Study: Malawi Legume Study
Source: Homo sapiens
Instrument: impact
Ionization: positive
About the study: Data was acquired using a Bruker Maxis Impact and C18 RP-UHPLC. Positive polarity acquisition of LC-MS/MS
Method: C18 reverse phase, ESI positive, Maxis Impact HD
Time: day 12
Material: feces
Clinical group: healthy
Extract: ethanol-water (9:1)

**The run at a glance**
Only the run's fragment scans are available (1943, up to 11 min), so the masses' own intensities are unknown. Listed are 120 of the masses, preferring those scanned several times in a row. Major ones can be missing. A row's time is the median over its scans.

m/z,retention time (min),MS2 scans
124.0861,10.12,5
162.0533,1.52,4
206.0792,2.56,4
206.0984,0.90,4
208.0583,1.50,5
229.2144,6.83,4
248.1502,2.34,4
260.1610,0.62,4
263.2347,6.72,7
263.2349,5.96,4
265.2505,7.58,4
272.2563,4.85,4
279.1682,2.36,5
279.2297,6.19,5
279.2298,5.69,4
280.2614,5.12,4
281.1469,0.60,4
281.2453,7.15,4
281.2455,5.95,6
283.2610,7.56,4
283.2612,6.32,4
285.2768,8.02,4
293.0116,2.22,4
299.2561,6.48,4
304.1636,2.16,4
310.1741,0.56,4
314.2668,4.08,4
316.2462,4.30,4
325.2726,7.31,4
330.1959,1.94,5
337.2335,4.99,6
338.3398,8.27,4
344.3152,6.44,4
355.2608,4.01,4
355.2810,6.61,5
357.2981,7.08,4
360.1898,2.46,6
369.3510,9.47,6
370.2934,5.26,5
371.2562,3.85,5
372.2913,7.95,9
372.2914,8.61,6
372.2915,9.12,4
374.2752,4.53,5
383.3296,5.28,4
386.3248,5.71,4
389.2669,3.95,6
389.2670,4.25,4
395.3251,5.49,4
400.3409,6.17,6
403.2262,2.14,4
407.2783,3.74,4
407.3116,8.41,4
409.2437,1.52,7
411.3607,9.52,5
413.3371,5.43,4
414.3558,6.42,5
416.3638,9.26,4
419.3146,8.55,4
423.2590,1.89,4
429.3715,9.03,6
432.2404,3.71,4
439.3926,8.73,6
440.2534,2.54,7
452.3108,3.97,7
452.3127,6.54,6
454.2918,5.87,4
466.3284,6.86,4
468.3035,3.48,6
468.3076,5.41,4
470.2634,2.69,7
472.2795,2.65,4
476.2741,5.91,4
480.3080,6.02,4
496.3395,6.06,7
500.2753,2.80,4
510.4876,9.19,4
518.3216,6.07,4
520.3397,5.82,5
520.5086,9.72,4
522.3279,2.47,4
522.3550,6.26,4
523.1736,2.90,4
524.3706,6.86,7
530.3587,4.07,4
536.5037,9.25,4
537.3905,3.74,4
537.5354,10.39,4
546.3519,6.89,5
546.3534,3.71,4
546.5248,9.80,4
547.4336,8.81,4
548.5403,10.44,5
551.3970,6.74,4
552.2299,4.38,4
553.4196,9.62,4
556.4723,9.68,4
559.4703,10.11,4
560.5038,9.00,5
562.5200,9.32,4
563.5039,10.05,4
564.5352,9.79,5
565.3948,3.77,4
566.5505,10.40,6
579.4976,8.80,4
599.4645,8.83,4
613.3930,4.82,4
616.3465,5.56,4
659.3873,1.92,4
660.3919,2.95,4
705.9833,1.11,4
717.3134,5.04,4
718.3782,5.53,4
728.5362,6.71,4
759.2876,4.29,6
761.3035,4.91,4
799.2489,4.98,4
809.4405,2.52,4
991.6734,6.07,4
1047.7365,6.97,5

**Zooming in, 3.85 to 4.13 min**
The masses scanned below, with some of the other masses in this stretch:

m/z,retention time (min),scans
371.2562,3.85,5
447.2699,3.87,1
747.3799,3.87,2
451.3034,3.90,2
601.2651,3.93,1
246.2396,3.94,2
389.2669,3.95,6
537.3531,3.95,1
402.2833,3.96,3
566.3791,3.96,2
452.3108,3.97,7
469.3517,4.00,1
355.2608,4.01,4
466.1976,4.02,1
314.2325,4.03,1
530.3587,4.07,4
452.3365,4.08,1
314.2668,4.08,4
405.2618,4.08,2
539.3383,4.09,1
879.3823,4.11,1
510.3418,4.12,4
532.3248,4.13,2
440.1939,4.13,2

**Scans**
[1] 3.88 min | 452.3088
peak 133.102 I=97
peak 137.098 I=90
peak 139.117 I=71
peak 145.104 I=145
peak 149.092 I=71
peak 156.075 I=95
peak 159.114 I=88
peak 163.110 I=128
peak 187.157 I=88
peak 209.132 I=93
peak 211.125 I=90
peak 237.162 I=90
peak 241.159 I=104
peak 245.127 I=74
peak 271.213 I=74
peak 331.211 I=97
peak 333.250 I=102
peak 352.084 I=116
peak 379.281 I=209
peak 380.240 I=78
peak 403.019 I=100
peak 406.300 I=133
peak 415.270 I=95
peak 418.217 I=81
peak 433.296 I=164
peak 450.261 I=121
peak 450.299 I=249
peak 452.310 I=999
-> Tentative composition C26H43O6+. The selected precursor is its M+1 isotope peak.

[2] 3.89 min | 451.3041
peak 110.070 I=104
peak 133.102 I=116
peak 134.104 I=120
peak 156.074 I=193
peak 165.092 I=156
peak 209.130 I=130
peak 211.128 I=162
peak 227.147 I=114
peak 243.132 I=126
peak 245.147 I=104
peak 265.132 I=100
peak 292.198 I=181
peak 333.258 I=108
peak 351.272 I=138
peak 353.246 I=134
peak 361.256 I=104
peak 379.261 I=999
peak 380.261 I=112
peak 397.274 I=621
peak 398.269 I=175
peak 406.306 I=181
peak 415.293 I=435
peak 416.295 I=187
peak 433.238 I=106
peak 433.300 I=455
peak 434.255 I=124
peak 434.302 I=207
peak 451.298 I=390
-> Tentative composition C26H43O6+.
Assigned peaks: 397.274 = C26H37O3+ (3 H2O lost); 379.261 = C26H35O2+; 353.246 = C24H33O2+; 351.272 = C18H39O6+; 333.258 = C25H33+; 209.130 = C16H17+; 165.092 = C10H13O2+; 133.102 = C10H13+

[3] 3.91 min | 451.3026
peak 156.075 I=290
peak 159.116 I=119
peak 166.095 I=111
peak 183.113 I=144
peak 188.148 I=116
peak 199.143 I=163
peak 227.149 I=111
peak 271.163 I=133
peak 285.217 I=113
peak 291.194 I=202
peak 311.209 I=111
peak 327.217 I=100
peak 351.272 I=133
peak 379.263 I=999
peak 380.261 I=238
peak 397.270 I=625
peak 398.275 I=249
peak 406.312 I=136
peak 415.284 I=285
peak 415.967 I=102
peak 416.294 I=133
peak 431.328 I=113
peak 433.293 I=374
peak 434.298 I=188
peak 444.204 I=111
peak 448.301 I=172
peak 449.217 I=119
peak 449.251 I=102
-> Ion formula C26H43O6+; adduct and structure open.
Assigned peaks: 433.293 = C26H41O5+ (H2O lost); 415.284 = C26H39O4+ (2 H2O lost); 397.270 = C26H37O3+ (3 H2O lost); 379.263 = C26H35O2+; 351.272 = C18H39O6+; 327.217 = C18H31O5+; 291.194 = C18H27O3+; 285.217 = C20H29O+; 159.116 = C12H15+

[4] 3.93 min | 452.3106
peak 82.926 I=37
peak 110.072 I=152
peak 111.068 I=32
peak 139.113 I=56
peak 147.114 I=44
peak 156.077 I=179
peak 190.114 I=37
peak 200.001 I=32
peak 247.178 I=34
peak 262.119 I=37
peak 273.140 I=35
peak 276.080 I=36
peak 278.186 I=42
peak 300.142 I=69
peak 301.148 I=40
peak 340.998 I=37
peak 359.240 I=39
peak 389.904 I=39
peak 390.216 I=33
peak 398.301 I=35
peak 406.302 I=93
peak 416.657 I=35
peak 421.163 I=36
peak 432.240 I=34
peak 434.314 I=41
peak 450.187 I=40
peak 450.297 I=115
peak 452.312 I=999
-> Tentative composition C26H43O6+. The selected precursor is its M+1 isotope peak.

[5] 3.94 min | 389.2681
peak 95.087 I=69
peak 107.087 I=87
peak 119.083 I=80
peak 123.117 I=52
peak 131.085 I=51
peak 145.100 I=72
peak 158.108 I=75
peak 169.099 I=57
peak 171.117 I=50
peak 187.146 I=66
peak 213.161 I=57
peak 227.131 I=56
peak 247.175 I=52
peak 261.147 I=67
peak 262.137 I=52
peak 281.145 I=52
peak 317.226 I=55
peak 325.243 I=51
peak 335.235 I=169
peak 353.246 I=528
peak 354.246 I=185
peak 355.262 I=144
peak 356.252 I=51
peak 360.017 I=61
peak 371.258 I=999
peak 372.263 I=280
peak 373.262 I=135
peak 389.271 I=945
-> Tentative composition C24H37O4+.
Ranked candidates: 0.06 3alpha-Hydroxy-15-oxo-5beta-chol-8-en-24-oic Acid, CC(CCC(=O)O)C1CC(=O)C2C3=C(CCC21C)C1(C)CCC(O)CC1CC3 as [M+H]+; 0.05 3beta-Hydroxy-11-oxo-5beta-chol-8-en-24-oic Acid, CC(CCC(=O)O)C1CCC2C3=C(C(=O)CC21C)C1(C)CCC(O)CC1CC3 as [M+H]+; 0.04 3,12-Diketocholanic acid, CC(CCC(=O)O)C1CCC2C3CCC4CC(=O)CCC4(C)C3CC(=O)C12C as [M+H]+; 0.03 3beta-Hydroxy-7-oxochol-5-en-24-oic Acid, CC(CCC(=O)O)C1CCC2C3C(=O)C=C4CC(O)CCC4(C)C3CCC12C as [M+H]+; 0.03 3beta,7alpha,12alpha-Trihydroxychol-5-en-24-oic Acid, CC(CCC(=O)O)C1CCC2C3C(O)C=C4CC(O)CCC4(C)C3CC(O)C12C as [M+H-H2O]+; 0.79 not listed
Assigned peaks: 389.271 = C24H37O4+ (precursor); 371.258 = C24H35O3+ (H2O lost); 353.246 = C24H33O2+ (2 H2O lost); 335.235 = C24H31O+ (3 H2O lost); 317.226 = C24H29+; 261.147 = C16H21O3+; 213.161 = C16H21+; 187.146 = C14H19+; 171.117 = C13H15+; 169.099 = C13H13+; 145.100 = C11H13+; 131.085 = C10H11+; 123.117 = C9H15+; 95.087 = C7H11+

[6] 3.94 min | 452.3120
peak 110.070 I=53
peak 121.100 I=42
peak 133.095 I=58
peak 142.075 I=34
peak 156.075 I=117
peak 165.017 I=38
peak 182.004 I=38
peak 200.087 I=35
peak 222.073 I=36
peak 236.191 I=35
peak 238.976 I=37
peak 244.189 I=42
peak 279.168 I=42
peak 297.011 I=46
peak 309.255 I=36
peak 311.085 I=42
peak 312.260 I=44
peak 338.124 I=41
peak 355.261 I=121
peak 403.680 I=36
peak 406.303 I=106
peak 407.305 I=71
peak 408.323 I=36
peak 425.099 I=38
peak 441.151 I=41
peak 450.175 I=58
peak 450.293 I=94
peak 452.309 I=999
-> Tentative composition C26H43O6+. The selected precursor is its M+1 isotope peak.

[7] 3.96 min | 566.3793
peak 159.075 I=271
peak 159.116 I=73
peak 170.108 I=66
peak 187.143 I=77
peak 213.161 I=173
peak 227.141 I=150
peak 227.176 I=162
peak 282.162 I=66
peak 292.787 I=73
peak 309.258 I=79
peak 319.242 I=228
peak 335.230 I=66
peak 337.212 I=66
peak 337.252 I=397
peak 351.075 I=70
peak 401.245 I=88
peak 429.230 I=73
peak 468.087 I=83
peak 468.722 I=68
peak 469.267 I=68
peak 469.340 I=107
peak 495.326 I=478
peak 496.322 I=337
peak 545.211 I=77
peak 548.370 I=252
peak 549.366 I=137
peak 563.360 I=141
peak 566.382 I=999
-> [M+H]+ of C30H51N3O7; a weak lead is Citrulline-CA, CC(CCC(=O)NC(CCCNC(N)=O)C(=O)O)C1CCC2C3C(O)CC4CC(O)CCC4(C)C3CC(O)C12C or something close to it.
Ranked candidates for C30H51N3O7 [M+H]+: 0.34 Citrulline-CA, CC(CCC(=O)NC(CCCNC(N)=O)C(=O)O)C1CCC2C3C(O)CC4CC(O)CCC4(C)C3CC(O)C12C; 0.66 not listed
Assigned peaks: 566.382 = C30H52N3O7+ (precursor); 548.370 = C30H50N3O6+ (H2O lost); 496.322 = C27H46NO7+ (C3H6N2 lost); 469.340 = C29H45N2O3+; 337.212 = C18H29N2O4+; 335.230 = C19H31N2O3+; 309.258 = C23H33+; 282.162 = C17H20N3O+; 227.141 = C16H19O+; 187.143 = C9H19N2O2+; 159.116 = C12H15+; 159.075 = C6H11N2O3+

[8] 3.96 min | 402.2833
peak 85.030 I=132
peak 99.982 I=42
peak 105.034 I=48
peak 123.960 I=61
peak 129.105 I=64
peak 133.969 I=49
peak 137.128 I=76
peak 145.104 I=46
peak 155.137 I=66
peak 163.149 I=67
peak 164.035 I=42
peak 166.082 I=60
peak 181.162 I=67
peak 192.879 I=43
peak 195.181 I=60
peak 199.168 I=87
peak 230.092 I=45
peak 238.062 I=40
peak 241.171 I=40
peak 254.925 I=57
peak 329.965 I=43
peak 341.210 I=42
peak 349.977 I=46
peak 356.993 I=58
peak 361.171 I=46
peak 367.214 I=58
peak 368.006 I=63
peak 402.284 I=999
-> Low-mass fragments fit 163.149 C12H19+, 85.030 C4H5O2+.

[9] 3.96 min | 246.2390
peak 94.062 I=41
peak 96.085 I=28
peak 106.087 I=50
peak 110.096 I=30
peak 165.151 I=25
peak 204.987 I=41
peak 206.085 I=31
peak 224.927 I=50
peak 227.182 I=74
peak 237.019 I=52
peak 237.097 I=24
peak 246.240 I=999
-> Ion formula C14H32NO2+; adduct and structure open. This scan alone may not settle the call.

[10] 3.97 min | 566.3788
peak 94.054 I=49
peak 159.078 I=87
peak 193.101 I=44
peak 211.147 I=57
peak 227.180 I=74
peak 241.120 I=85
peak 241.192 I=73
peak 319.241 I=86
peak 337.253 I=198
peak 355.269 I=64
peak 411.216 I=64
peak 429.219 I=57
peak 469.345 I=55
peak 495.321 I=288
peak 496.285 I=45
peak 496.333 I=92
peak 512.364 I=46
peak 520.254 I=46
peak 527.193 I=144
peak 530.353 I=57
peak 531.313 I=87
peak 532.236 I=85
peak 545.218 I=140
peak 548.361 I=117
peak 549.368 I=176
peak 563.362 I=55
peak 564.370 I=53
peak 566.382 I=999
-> [M+H]+ of C30H51N3O7; a weak lead is Citrulline-CA, CC(CCC(=O)NC(CCCNC(N)=O)C(=O)O)C1CCC2C3C(O)CC4CC(O)CCC4(C)C3CC(O)C12C or something close to it. This scan alone may not settle the call.
Ranked candidates for C30H51N3O7 [M+H]+: 0.25 Citrulline-CA, CC(CCC(=O)NC(CCCNC(N)=O)C(=O)O)C1CCC2C3C(O)CC4CC(O)CCC4(C)C3CC(O)C12C; 0.75 not listed
Assigned peaks: 566.382 = C30H52N3O7+ (precursor); 548.361 = C30H50N3O6+ (H2O lost); 530.353 = C30H48N3O5+ (2 H2O lost); 512.364 = C27H50N3O6+ (C3H2O lost); 496.333 = C26H46N3O6+ (C4H6O lost); 495.321 = C30H43N2O4+; 469.345 = C29H45N2O3+; 227.180 = C17H23+; 211.147 = C16H19+; 193.101 = C15H13+

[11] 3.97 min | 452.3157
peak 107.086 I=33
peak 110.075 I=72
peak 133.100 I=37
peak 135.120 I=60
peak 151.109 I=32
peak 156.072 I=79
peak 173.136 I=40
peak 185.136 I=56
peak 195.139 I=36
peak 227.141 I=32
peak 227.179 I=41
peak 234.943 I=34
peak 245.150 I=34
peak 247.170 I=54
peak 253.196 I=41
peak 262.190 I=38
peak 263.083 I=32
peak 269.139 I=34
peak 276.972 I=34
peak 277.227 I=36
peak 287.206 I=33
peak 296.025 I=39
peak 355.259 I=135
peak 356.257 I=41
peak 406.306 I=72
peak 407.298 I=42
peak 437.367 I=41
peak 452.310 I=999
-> Losses from the precursor: CH3NO to 407.298. Low-mass fragments fit 107.086 C8H11+.

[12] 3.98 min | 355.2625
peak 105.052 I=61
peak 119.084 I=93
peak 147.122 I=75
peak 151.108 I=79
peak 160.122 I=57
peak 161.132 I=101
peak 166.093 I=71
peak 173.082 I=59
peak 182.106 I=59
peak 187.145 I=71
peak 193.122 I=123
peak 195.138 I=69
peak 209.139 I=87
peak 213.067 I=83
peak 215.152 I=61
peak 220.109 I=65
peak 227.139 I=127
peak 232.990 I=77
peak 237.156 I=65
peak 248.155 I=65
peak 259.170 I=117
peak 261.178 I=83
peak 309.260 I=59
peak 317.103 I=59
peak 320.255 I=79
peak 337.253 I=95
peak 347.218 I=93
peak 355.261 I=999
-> Tentative composition C24H35O2+.

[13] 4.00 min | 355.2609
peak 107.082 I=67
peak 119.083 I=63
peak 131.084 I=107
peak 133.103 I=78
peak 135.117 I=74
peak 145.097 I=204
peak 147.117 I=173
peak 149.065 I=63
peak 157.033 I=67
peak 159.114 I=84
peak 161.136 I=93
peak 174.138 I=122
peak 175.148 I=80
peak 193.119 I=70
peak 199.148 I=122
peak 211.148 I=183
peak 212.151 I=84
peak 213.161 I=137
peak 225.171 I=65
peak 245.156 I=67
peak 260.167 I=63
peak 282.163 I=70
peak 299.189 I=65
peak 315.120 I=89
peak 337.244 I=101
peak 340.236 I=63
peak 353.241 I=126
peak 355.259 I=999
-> Tentative composition C24H35O2+.

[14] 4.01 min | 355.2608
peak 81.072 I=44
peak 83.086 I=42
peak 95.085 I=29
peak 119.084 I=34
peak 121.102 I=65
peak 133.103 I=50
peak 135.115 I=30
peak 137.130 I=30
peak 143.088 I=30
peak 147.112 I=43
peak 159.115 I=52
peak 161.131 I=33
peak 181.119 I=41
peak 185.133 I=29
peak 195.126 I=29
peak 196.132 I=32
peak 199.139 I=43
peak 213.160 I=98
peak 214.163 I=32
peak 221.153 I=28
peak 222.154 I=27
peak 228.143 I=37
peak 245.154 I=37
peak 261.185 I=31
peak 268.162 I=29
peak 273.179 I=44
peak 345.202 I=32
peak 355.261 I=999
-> Ion formula C24H35O2+; adduct and structure open. This scan alone may not settle the call.

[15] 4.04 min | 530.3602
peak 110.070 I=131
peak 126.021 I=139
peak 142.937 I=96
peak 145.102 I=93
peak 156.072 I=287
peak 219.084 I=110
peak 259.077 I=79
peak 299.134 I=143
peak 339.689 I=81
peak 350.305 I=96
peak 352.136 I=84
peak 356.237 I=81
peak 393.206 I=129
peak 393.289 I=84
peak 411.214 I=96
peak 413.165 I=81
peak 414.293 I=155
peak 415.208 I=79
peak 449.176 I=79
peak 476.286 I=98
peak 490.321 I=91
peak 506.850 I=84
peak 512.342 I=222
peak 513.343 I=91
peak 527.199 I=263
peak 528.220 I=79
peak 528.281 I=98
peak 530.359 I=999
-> Ion formula C30H48N3O5+; adduct and structure open. This scan alone may not settle the call.

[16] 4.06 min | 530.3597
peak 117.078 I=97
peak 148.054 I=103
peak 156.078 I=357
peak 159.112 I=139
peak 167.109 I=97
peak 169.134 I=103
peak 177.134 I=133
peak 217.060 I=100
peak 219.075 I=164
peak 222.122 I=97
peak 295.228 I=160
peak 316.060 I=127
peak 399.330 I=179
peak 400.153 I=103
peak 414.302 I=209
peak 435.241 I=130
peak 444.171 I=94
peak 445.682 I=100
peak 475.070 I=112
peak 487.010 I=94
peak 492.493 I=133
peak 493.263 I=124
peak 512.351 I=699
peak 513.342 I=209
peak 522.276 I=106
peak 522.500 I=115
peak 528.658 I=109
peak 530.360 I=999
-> Ion formula C30H48N3O5+; adduct and structure open. This scan alone may not settle the call.

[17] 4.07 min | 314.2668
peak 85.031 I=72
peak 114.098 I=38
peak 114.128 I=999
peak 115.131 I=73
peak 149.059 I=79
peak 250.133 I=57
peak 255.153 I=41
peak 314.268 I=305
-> Tentative composition C18H36NO3+. This scan alone may not settle the call.
Assigned peaks: 314.268 = C18H36NO3+ (precursor); 114.128 = C7H16N+

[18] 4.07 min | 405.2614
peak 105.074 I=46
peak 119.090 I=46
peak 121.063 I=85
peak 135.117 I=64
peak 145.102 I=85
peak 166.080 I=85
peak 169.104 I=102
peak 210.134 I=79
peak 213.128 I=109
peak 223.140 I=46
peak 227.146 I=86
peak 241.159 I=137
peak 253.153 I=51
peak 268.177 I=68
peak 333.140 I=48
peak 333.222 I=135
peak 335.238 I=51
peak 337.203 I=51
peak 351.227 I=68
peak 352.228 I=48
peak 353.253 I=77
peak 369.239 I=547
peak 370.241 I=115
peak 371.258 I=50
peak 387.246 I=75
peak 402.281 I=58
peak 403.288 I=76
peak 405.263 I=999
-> Ion formula C24H37O5+; adduct and structure open.
Ranked candidates for C24H36O5 [M+H]+: 0.14 3alpha,12alpha-Dihydroxy-6-oxo-5beta-chol-7-en-24-oic Acid, CC(CCC(=O)O)C1CCC2C3=CC(=O)C4CC(O)CCC4(C)C3CC(O)C21C; 0.13 2beta,3beta-Dihydroxy-6-oxo-5alpha-chol-7-en-24-oic acid, CC(CCC(=O)O)C1CCC2C3=CC(=O)C4CC(O)C(O)CC4(C)C3CCC21C; 0.03 6beta,12alpha-Dihydroxy-3-oxochol-4-en-24-oic Acid, CC(CCC(=O)O)C1CCC2C3CC(O)C4=CC(=O)CCC4(C)C3CC(O)C12C; 0.70 not listed
Assigned peaks: 405.263 = C24H37O5+ (precursor); 369.239 = C24H33O3+ (2 H2O lost); 351.227 = C24H31O2+ (3 H2O lost); 337.203 = C19H29O5+ (C5H8 lost); 333.222 = C24H29O+; 241.159 = C17H21O+; 213.128 = C15H17O+; 145.102 = C11H13+; 135.117 = C10H15+; 121.063 = C8H9O+

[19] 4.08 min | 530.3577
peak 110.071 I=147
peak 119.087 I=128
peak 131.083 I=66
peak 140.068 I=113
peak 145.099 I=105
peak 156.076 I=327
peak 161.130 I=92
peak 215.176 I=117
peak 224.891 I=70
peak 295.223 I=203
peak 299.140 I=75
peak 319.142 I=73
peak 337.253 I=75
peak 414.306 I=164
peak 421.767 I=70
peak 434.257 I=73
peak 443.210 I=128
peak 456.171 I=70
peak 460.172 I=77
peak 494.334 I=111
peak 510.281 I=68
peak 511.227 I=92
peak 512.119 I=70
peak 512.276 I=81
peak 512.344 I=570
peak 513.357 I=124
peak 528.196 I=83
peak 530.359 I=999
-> [M+H]+ of C30H47N3O5; a weak lead is His-CDCA, CC(CCC(=O)NC(Cc1cnc[nH]1)C(=O)O)C1CCC2C3C(O)CC4CC(O)CCC4(C)C3CCC12C or something close to it. This scan alone may not settle the call.
Ranked candidates for C30H47N3O5 [M+H]+: 0.18 His-CDCA, CC(CCC(=O)NC(Cc1cnc[nH]1)C(=O)O)C1CCC2C3C(O)CC4CC(O)CCC4(C)C3CCC12C; 0.82 not listed
Assigned peaks: 530.359 = C30H48N3O5+ (precursor); 512.344 = C30H46N3O4+ (H2O lost); 494.334 = C30H44N3O3+ (2 H2O lost); 337.253 = C24H33O+; 299.140 = C17H19N2O3+; 215.176 = C11H23N2O2+; 161.130 = C12H17+; 156.076 = C6H10N3O2+; 131.083 = C10H11+; 119.087 = C9H11+; 110.071 = C5H8N3+

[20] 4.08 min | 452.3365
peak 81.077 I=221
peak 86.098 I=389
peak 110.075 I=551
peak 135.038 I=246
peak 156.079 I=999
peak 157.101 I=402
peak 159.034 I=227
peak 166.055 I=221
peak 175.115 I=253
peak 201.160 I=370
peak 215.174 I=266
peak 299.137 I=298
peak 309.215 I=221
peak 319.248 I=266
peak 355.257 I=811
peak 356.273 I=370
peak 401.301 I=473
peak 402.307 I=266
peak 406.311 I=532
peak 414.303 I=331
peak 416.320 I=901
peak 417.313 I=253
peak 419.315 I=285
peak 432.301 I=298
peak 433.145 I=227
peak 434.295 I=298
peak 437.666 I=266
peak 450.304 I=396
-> Losses from the precursor: 2 H2O to 416.320.

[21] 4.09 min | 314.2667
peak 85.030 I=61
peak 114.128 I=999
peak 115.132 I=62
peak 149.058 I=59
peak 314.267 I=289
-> Tentative composition C18H36NO3+.
Assigned peaks: 314.267 = C18H36NO3+ (precursor); 114.128 = C7H16N+; 85.030 = C4H5O2+

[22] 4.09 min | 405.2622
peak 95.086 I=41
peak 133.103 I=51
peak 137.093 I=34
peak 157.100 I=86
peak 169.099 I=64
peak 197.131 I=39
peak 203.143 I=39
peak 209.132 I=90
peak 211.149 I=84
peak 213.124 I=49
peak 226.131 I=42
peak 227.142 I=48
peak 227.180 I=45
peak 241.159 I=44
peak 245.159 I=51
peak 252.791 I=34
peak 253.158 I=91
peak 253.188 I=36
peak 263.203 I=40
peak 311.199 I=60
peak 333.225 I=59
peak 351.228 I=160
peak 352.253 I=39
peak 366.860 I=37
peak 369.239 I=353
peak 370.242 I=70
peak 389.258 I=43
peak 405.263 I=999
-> Tentative composition C24H37O5+.
Assigned peaks: 405.263 = C24H37O5+ (precursor); 369.239 = C24H33O3+ (2 H2O lost); 351.228 = C24H31O2+ (3 H2O lost); 311.199 = C21H27O2+; 263.203 = C17H27O2+; 241.159 = C17H21O+; 227.180 = C17H23+; 227.142 = C16H19O+; 211.149 = C16H19+; 209.132 = C16H17+; 203.143 = C14H19O+; 197.131 = C15H17+; 169.099 = C13H13+; 157.100 = C12H13+; 95.086 = C7H11+

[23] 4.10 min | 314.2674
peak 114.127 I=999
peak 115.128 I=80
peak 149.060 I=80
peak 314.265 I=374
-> Tentative composition C18H36NO3+.
Assigned peaks: 314.265 = C18H36NO3+ (precursor); 114.127 = C7H16N+

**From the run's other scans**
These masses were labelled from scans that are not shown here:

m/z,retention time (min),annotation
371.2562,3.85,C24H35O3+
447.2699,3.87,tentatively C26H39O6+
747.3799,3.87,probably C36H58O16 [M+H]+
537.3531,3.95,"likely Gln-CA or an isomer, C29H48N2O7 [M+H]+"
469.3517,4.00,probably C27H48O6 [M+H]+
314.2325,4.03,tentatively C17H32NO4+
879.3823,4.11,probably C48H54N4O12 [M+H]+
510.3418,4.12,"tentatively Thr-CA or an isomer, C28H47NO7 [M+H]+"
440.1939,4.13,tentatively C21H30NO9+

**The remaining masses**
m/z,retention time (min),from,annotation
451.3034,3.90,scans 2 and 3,tentatively C26H43O6+
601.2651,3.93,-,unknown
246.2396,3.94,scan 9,probably C14H32NO2+
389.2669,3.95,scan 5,tentatively C24H37O4+
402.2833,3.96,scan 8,unknown
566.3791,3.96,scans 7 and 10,"tentatively Citrulline-CA or an isomer, C30H51N3O7 [M+H]+"
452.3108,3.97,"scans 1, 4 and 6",perhaps an isotope peak of C26H43O6+
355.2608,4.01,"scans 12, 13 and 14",tentatively C24H35O2+
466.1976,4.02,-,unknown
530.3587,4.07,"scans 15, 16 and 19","tentatively His-CDCA or an isomer, C30H47N3O5 [M+H]+"
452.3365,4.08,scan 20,unknown
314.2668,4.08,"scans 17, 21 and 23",tentatively C18H36NO3+
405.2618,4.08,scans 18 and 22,C24H37O5+
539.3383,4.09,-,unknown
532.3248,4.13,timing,probably [M+Na]+ of the molecule that gives 510.3418 (tentatively Thr-CA or an isomer)

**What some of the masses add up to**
- At 4.12 min, 2 masses probably come from one molecule, tentatively Thr-CA or an isomer (C28H47NO7): 510.3418 [M+H]+ and 532.3248 [M+Na]+.